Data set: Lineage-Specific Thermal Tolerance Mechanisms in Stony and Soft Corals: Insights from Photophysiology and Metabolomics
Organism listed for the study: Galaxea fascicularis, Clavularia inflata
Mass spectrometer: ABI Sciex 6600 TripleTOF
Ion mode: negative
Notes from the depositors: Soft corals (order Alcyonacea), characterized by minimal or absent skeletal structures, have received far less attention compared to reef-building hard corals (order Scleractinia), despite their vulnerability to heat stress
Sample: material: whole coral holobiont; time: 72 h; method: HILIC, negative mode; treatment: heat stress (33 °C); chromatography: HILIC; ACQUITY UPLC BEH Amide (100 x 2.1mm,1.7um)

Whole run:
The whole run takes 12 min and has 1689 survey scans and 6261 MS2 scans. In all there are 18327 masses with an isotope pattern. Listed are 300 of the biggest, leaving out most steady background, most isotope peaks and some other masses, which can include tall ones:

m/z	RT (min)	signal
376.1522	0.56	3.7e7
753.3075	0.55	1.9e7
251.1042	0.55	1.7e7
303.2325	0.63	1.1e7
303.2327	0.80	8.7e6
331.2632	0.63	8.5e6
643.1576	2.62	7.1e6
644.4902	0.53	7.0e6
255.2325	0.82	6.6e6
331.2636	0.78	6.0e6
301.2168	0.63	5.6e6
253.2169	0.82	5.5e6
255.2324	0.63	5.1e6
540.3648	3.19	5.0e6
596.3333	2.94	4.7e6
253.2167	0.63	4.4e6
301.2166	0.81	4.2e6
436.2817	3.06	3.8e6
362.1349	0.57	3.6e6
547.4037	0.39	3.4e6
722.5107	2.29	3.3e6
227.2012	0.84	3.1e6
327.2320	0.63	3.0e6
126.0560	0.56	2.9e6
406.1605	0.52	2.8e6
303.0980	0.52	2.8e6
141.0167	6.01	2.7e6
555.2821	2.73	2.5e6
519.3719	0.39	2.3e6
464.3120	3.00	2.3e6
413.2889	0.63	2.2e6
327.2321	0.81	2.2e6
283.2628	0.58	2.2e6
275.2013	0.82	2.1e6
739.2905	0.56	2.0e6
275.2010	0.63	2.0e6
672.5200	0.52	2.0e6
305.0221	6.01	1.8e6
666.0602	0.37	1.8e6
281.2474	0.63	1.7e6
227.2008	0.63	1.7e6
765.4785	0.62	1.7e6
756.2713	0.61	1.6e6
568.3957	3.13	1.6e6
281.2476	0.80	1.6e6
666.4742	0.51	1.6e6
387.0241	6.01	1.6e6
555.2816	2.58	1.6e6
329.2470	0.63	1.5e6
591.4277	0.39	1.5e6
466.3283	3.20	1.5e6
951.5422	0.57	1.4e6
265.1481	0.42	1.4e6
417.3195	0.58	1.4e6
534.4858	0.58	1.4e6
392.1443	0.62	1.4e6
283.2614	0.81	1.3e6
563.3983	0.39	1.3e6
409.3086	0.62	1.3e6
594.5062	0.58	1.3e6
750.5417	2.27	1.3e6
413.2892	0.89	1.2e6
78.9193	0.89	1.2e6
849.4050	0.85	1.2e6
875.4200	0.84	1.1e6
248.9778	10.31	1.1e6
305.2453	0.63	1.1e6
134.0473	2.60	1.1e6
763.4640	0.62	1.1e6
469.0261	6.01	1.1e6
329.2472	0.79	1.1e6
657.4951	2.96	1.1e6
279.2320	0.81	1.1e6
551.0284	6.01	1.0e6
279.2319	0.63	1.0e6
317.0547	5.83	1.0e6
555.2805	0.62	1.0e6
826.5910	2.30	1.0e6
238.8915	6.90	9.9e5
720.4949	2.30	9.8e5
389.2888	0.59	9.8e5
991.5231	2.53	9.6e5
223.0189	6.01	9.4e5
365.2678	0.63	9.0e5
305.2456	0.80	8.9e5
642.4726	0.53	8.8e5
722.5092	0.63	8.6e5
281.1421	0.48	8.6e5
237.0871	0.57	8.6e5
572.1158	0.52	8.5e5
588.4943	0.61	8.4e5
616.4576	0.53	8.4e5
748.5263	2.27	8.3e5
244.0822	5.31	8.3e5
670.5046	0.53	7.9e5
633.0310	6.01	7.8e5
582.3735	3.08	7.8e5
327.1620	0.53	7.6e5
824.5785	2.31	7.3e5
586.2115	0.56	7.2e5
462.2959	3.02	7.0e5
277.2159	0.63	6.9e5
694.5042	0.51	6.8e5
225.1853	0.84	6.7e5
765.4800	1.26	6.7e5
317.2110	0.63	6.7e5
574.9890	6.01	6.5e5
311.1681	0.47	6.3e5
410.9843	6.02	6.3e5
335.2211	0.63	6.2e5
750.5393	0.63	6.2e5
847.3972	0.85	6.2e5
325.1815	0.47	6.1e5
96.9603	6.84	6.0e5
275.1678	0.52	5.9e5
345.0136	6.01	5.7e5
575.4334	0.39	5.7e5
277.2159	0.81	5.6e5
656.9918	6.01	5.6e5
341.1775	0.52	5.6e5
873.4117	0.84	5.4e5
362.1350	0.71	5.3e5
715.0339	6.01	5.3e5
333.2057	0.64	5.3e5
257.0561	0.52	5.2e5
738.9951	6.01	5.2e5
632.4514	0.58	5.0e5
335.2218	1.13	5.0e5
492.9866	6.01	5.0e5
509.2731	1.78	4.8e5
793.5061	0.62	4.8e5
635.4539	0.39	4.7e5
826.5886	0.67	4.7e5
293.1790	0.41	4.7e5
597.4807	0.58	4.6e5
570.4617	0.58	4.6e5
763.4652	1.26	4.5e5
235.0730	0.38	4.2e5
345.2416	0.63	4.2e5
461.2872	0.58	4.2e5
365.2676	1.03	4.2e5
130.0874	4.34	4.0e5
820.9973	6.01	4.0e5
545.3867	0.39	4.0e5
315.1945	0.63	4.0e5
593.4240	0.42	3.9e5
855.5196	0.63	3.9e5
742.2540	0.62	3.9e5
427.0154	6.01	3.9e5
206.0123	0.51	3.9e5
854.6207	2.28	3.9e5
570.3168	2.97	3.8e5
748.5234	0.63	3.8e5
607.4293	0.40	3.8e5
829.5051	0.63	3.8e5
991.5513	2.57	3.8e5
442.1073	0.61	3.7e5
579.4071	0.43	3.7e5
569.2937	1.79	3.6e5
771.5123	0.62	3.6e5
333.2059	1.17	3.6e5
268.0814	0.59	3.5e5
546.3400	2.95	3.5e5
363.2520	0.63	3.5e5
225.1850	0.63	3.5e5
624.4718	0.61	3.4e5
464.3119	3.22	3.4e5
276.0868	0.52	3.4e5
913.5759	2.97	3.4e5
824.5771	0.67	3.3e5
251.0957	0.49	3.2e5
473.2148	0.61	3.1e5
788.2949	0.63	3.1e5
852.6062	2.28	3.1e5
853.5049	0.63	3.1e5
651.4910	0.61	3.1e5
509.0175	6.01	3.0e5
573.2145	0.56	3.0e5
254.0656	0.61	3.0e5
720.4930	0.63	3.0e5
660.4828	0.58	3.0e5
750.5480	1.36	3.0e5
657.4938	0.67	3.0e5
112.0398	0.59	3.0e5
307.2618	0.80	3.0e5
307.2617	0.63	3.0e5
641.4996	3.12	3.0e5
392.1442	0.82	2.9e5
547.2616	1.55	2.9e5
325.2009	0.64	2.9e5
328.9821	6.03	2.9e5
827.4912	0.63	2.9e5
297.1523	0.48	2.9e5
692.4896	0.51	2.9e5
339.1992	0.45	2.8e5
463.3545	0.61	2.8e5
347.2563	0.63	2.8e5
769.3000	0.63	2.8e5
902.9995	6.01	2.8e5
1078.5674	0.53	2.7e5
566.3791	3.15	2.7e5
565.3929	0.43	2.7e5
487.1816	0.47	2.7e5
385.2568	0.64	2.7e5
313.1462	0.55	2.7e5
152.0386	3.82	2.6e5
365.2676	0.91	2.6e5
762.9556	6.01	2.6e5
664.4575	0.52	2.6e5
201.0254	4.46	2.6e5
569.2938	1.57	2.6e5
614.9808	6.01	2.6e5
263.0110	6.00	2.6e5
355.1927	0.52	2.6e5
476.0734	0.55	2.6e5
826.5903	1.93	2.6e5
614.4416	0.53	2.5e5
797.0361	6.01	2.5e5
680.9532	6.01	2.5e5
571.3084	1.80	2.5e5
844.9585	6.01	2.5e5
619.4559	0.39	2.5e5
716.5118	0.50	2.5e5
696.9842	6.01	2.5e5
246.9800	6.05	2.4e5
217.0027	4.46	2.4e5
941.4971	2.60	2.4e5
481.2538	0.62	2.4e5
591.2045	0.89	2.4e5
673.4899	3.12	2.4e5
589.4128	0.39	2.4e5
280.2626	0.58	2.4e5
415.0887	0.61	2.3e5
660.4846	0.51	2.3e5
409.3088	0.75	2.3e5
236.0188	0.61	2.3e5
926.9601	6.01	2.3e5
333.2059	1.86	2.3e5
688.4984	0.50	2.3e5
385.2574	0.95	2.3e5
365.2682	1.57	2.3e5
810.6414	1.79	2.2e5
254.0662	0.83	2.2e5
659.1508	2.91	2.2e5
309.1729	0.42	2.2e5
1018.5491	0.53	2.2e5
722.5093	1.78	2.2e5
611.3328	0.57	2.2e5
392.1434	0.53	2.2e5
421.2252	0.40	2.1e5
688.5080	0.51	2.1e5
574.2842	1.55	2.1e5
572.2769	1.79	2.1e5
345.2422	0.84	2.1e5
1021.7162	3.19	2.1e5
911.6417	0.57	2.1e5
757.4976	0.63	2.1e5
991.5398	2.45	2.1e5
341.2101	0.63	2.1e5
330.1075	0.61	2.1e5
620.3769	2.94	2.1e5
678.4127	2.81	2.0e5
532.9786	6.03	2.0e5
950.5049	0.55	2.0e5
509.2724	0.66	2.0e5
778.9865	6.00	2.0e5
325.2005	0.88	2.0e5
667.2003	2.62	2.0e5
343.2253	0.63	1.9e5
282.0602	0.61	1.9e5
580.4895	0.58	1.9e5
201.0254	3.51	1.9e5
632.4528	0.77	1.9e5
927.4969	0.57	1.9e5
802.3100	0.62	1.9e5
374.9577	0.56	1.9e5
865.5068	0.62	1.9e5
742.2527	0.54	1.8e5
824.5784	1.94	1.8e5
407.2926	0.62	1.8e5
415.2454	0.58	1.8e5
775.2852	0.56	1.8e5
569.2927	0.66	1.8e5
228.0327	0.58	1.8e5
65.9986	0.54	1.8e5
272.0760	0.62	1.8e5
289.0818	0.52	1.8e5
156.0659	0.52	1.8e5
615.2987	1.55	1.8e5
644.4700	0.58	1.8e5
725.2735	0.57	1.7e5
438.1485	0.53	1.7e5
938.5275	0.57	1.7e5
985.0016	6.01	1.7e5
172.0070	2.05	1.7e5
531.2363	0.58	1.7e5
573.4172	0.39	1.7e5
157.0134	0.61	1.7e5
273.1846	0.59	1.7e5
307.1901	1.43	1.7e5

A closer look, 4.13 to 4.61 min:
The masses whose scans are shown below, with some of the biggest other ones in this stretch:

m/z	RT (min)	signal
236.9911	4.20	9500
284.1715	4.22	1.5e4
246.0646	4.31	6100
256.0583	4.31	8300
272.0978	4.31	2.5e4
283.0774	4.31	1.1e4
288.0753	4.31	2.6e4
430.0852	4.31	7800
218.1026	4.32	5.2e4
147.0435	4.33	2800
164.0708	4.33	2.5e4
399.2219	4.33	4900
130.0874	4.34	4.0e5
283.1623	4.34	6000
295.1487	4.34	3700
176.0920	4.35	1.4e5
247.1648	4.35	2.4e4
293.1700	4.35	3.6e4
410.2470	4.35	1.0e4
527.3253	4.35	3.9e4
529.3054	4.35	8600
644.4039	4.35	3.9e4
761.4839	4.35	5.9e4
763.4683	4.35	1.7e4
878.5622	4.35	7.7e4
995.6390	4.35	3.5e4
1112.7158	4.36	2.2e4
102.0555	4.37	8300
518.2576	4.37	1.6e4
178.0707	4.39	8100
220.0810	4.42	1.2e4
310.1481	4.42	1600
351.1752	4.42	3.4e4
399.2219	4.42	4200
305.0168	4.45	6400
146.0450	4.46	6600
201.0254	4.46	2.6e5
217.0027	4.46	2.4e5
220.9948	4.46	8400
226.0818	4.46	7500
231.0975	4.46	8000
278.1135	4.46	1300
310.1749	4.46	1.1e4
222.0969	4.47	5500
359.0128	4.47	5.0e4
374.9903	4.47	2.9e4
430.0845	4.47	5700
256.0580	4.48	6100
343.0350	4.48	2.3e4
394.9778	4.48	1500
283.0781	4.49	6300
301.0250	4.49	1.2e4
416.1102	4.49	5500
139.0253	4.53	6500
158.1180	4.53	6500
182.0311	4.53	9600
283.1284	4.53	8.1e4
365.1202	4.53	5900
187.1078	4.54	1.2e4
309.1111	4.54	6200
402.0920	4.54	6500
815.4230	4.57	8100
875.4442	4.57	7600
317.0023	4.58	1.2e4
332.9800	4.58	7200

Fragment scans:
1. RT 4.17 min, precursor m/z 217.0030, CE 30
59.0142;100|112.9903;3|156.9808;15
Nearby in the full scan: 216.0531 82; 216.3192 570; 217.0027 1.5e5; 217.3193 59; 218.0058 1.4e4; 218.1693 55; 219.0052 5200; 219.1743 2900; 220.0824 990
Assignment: Small ions: 59.0142 C2H3O2-. Tentative formulas, best first: C4H11O6P2- 0.39.

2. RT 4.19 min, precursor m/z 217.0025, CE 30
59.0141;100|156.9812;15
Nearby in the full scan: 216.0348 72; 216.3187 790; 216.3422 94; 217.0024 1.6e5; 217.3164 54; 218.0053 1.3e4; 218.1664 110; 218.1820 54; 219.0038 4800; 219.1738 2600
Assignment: Neutral losses: C2H4O2 to 156.9812. Small ions: 59.0141 C2H3O2-. Tentative formulas, best first: C4H11O6P2- 0.46; C5H5N4O4S- 0.18.

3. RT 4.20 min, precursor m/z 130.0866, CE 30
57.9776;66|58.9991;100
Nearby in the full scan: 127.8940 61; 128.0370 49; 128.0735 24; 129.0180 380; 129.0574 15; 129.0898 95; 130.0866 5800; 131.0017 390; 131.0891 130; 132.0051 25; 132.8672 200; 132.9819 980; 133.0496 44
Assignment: Best ion formula, uncertain: C6H12NO2-. Some main peaks are unassigned, so the spectrum may be mixed.

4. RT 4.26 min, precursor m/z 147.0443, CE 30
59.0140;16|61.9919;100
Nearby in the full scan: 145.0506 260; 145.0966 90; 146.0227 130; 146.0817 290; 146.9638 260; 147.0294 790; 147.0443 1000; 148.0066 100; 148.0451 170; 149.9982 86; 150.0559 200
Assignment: Best ion formula, uncertain: C9H7O2-. This scan alone may not settle the call. Some main peaks are unassigned, so the spectrum may be mixed. The spectrum may be mixed.

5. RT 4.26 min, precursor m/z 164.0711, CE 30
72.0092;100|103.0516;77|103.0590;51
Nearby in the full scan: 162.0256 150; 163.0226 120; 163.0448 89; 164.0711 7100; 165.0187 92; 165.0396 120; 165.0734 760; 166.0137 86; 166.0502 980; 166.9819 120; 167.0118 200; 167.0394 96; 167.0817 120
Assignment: Likely Phenylalanine, NC(Cc1ccccc1)C(=O)O (C9H11NO2, [M-H]-). Some main peaks are unassigned, so the spectrum may be mixed.

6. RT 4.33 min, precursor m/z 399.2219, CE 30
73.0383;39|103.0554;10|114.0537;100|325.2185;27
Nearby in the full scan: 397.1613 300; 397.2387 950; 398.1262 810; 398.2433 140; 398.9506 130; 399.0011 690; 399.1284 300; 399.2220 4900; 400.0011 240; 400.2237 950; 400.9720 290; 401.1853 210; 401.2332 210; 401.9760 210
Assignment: Likely formula C18H32N4O6 ([M-H]-, ion C18H31N4O6-). Class: Polypeptides. This scan alone may not settle the call.
Assigned peaks: 103.0554 C8H7-

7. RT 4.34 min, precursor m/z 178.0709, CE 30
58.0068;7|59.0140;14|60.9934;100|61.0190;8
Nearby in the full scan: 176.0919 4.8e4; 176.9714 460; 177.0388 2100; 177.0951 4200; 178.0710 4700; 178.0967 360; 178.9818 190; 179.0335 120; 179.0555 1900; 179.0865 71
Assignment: Ion formula C6H12NO5-; adduct and structure open.
Assigned peaks: 59.0140 C2H3O2-; 60.9934 CHO3-

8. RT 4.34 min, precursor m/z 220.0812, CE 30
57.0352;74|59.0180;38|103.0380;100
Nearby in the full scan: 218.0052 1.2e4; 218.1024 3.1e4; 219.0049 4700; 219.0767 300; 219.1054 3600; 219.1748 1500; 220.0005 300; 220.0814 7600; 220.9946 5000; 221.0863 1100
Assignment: Best ion formula, uncertain: C8H14NO6-.

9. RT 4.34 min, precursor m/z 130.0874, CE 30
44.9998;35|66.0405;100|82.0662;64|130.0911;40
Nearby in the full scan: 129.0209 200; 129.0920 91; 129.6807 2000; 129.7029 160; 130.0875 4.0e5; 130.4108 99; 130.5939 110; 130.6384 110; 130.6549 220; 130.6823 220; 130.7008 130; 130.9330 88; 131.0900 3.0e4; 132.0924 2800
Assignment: Likely formula C6H13NO2 ([M-H]-, ion C6H12NO2-). Some main peaks are unassigned, so the spectrum may be mixed.

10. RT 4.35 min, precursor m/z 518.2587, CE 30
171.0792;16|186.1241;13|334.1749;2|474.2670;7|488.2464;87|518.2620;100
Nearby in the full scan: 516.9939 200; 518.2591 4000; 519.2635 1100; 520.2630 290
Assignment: Likely formula C25H37N5O7 ([M-H]-, ion C25H36N5O7-).

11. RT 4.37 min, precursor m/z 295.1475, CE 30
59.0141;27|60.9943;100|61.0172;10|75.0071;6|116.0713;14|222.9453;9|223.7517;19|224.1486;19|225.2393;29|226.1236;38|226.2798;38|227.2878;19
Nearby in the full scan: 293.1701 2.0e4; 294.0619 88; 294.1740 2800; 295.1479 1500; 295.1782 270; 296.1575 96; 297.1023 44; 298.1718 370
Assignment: Small ions: 116.0713 C5H10NO2-, 59.0141 C2H3O2-.

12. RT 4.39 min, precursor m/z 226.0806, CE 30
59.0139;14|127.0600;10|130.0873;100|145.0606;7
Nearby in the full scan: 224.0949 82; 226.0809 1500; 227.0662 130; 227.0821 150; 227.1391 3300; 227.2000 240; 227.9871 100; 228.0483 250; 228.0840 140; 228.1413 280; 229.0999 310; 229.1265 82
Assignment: Small ions: 130.0873 C6H12NO2-, 59.0139 C2H3O2-.

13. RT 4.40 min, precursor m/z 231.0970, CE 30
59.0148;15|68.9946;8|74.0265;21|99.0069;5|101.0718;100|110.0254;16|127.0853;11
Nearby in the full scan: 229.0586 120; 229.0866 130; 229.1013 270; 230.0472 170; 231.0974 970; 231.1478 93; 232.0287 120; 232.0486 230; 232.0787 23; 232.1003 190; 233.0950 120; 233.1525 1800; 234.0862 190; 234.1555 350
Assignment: Likely formula C9H16N2O5 ([M-H]-, ion C9H15N2O5-). Class: Carboxylic acids and derivatives. This scan alone may not settle the call.
Assigned peaks: 101.0718 C4H9N2O-; 110.0254 C5H4NO2-

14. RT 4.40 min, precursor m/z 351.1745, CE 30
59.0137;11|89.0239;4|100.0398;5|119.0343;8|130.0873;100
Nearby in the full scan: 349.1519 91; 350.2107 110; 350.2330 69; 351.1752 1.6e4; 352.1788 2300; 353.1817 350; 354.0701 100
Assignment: Best ion formula, uncertain: C14H27N2O8-.
Assigned peaks: 59.0137 C2H3O2-; 89.0239 C3H5O3-; 100.0398 C4H6NO2-; 119.0343 C4H7O4-; 130.0873 C6H12NO2-

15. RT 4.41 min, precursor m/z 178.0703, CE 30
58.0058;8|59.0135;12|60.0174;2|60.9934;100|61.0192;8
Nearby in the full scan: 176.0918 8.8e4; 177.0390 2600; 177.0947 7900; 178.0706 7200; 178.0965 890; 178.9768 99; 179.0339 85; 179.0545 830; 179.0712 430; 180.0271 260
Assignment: Ion formula C6H12NO5-; adduct and structure open.
Assigned peaks: 59.0135 C2H3O2-; 60.9934 CHO3-

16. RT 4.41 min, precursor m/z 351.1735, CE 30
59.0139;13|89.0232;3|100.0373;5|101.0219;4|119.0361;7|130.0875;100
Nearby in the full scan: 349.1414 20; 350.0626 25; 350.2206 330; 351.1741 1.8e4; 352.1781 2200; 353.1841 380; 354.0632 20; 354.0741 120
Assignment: Best ion formula, uncertain: C14H27N2O8-.
Assigned peaks: 59.0139 C2H3O2-; 130.0875 C6H12NO2-

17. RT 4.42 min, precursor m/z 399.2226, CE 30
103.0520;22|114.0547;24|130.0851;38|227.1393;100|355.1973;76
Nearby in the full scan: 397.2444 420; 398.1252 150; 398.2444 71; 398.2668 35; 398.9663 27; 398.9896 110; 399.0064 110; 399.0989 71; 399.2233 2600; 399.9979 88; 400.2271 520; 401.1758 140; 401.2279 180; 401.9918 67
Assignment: Likely formula C18H32N4O6 ([M-H]-, ion C18H31N4O6-).
Assigned peaks: 103.0520 C3H7N2O2-; 227.1393 C11H19N2O3-; 355.1973 C16H27N4O5- (C2H4O lost)

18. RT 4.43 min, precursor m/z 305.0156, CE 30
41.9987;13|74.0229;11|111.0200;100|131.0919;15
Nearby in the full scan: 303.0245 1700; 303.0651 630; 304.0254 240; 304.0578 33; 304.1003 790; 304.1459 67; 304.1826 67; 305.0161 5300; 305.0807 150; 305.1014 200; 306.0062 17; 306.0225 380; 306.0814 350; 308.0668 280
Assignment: Best ion formula, uncertain: C7H13O11S-. Another ion of the same compound would help confirm this. Some main peaks are unassigned, so the spectrum may be mixed.

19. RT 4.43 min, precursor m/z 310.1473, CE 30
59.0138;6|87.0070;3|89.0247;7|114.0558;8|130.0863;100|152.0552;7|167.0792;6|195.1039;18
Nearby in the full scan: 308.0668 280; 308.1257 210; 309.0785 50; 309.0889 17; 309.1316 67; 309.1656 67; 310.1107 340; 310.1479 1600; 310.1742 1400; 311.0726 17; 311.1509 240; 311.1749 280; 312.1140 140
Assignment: Tentative formulas, best first: C16H24NO3S- 0.79. If right, neutral C16H25NO3S, [M-H]-. If C16H24NO3S-: fragment formulas: 130.0863 C6H12NO2-, 114.0558 C5H8NO2-, 89.0247 C3H5O3-, 59.0138 C2H3O2-. The spectrum may be mixed.

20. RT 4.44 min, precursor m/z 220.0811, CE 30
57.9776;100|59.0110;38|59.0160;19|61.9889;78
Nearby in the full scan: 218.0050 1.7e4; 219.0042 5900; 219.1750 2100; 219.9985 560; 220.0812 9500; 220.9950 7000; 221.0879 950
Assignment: Best ion formula, uncertain: C8H14NO6-. This scan alone may not settle the call.

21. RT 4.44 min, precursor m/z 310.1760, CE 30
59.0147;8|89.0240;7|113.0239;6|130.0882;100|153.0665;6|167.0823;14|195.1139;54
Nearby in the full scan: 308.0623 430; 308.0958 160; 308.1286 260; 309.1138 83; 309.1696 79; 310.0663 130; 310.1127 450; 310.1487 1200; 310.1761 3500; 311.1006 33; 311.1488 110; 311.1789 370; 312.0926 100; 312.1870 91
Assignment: Best ion formula, uncertain: C15H24N3O4-. This scan alone may not settle the call.

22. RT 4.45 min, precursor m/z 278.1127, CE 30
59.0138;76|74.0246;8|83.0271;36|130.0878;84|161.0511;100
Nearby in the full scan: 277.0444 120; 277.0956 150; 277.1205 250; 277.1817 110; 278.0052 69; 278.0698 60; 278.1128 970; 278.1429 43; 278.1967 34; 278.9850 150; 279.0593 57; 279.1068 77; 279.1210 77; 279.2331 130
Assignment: Small ions: 130.0878 C6H12NO2-, 74.0246 C2H4NO2-, 59.0138 C2H3O2-.

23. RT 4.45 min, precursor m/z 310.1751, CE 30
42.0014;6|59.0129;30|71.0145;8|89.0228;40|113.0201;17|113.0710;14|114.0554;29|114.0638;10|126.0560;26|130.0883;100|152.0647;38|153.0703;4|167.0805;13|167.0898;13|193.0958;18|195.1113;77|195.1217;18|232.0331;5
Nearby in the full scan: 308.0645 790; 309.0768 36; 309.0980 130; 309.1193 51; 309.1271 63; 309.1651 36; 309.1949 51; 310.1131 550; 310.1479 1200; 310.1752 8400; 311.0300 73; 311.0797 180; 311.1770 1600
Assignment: Best ion formula, uncertain: C15H24N3O4-.

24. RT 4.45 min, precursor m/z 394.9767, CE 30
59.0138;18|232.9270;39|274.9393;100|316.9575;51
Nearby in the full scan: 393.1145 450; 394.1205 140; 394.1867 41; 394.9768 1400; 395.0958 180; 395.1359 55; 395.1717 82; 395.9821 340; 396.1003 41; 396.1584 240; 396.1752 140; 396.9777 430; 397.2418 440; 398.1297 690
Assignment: Likely inorganic or metal-containing ion.

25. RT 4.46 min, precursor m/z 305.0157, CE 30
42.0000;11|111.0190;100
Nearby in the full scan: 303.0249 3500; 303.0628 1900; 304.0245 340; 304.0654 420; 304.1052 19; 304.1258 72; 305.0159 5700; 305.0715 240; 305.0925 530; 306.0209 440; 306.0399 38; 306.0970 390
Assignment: Best ion formula, uncertain: C7H13O11S-. Another ion of the same compound would help confirm this. Some main peaks are unassigned, so the spectrum may be mixed.

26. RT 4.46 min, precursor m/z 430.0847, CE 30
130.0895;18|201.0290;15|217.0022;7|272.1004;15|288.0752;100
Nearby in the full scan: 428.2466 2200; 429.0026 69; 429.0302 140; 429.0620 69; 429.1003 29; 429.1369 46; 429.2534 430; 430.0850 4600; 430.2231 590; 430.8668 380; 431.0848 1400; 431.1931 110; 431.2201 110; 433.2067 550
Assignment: Tentative formulas, best first: C12H21N3O12P- 0.14.

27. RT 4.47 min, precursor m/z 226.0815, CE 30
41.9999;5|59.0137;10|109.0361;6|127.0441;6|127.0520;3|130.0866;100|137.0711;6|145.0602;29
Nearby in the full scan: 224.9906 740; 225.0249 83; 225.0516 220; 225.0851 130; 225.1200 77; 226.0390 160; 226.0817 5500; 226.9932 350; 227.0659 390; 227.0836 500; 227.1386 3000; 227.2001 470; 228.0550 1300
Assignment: Small ions: 59.0137 C2H3O2-. Tentative formulas, best first: C9H12N3O4- 0.13.

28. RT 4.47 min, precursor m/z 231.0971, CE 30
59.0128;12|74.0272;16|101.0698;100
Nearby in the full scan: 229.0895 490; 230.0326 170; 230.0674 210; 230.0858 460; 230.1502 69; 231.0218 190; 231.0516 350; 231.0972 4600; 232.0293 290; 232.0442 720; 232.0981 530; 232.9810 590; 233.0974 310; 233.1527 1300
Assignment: Best ion formula, uncertain: C9H15N2O5-. This scan alone may not settle the call.

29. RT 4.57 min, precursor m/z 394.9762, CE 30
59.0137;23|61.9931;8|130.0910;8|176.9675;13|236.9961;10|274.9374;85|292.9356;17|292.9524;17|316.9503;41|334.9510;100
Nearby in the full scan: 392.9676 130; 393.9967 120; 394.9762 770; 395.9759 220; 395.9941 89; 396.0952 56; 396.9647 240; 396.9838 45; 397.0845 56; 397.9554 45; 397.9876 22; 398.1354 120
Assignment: Likely inorganic or metal-containing ion. This scan alone may not settle the call.

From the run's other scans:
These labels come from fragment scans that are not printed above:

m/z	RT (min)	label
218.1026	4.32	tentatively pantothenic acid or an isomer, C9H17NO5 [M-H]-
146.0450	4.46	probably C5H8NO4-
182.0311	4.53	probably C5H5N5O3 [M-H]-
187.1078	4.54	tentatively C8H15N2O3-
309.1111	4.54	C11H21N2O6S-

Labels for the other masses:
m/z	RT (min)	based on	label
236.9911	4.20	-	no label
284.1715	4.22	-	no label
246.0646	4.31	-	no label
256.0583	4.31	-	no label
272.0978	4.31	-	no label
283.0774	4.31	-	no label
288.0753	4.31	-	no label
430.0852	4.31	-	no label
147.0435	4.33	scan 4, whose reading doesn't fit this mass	no label
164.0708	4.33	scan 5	likely Phenylalanine, C9H11NO2 [M-H]- (the spectrum may be mixed)
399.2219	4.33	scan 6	probably C18H32N4O6 [M-H]-
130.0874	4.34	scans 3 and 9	probably C6H13NO2 [M-H]- (the spectrum may be mixed)
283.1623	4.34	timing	probably [2M+Na-2H]- of the molecule that gives 130.0874 (C6H13NO2)
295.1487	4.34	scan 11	no label
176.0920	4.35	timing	probably [M+HCOO]- of the molecule that gives 130.0874 (C6H13NO2)
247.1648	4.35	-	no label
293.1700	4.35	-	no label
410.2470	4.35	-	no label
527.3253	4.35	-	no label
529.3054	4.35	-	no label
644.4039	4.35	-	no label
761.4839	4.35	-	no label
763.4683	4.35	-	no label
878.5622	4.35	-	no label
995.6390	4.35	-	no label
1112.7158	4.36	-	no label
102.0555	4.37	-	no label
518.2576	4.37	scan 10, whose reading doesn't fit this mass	no label
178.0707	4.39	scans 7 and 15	C6H12NO5-
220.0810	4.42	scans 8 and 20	tentatively C8H14NO6-
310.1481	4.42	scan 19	no label
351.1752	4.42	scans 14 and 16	tentatively C14H27N2O8-
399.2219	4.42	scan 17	probably C18H32N4O6 [M-H]-
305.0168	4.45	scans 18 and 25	tentatively C7H13O11S- (the spectrum may be mixed)
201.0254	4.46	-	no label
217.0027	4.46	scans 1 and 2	no label
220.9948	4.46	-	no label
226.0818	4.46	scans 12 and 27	no label
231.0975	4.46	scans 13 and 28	probably C9H16N2O5 [M-H]-
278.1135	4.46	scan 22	no label
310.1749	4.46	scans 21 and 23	tentatively C15H24N3O4-
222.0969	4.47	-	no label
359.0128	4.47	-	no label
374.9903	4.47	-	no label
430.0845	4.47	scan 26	no label
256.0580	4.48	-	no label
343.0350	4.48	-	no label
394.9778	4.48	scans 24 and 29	probably an inorganic or metal-containing ion
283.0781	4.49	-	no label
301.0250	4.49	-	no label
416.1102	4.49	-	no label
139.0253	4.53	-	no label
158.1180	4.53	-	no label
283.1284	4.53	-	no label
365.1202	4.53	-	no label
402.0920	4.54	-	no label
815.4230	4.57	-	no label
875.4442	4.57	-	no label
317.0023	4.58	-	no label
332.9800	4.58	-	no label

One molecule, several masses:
- At 4.34 min, 3 masses probably come from one molecule, C6H13NO2: 130.0874 [M-H]-, 176.0920 [M+HCOO]- and 283.1623 [2M+Na-2H]-.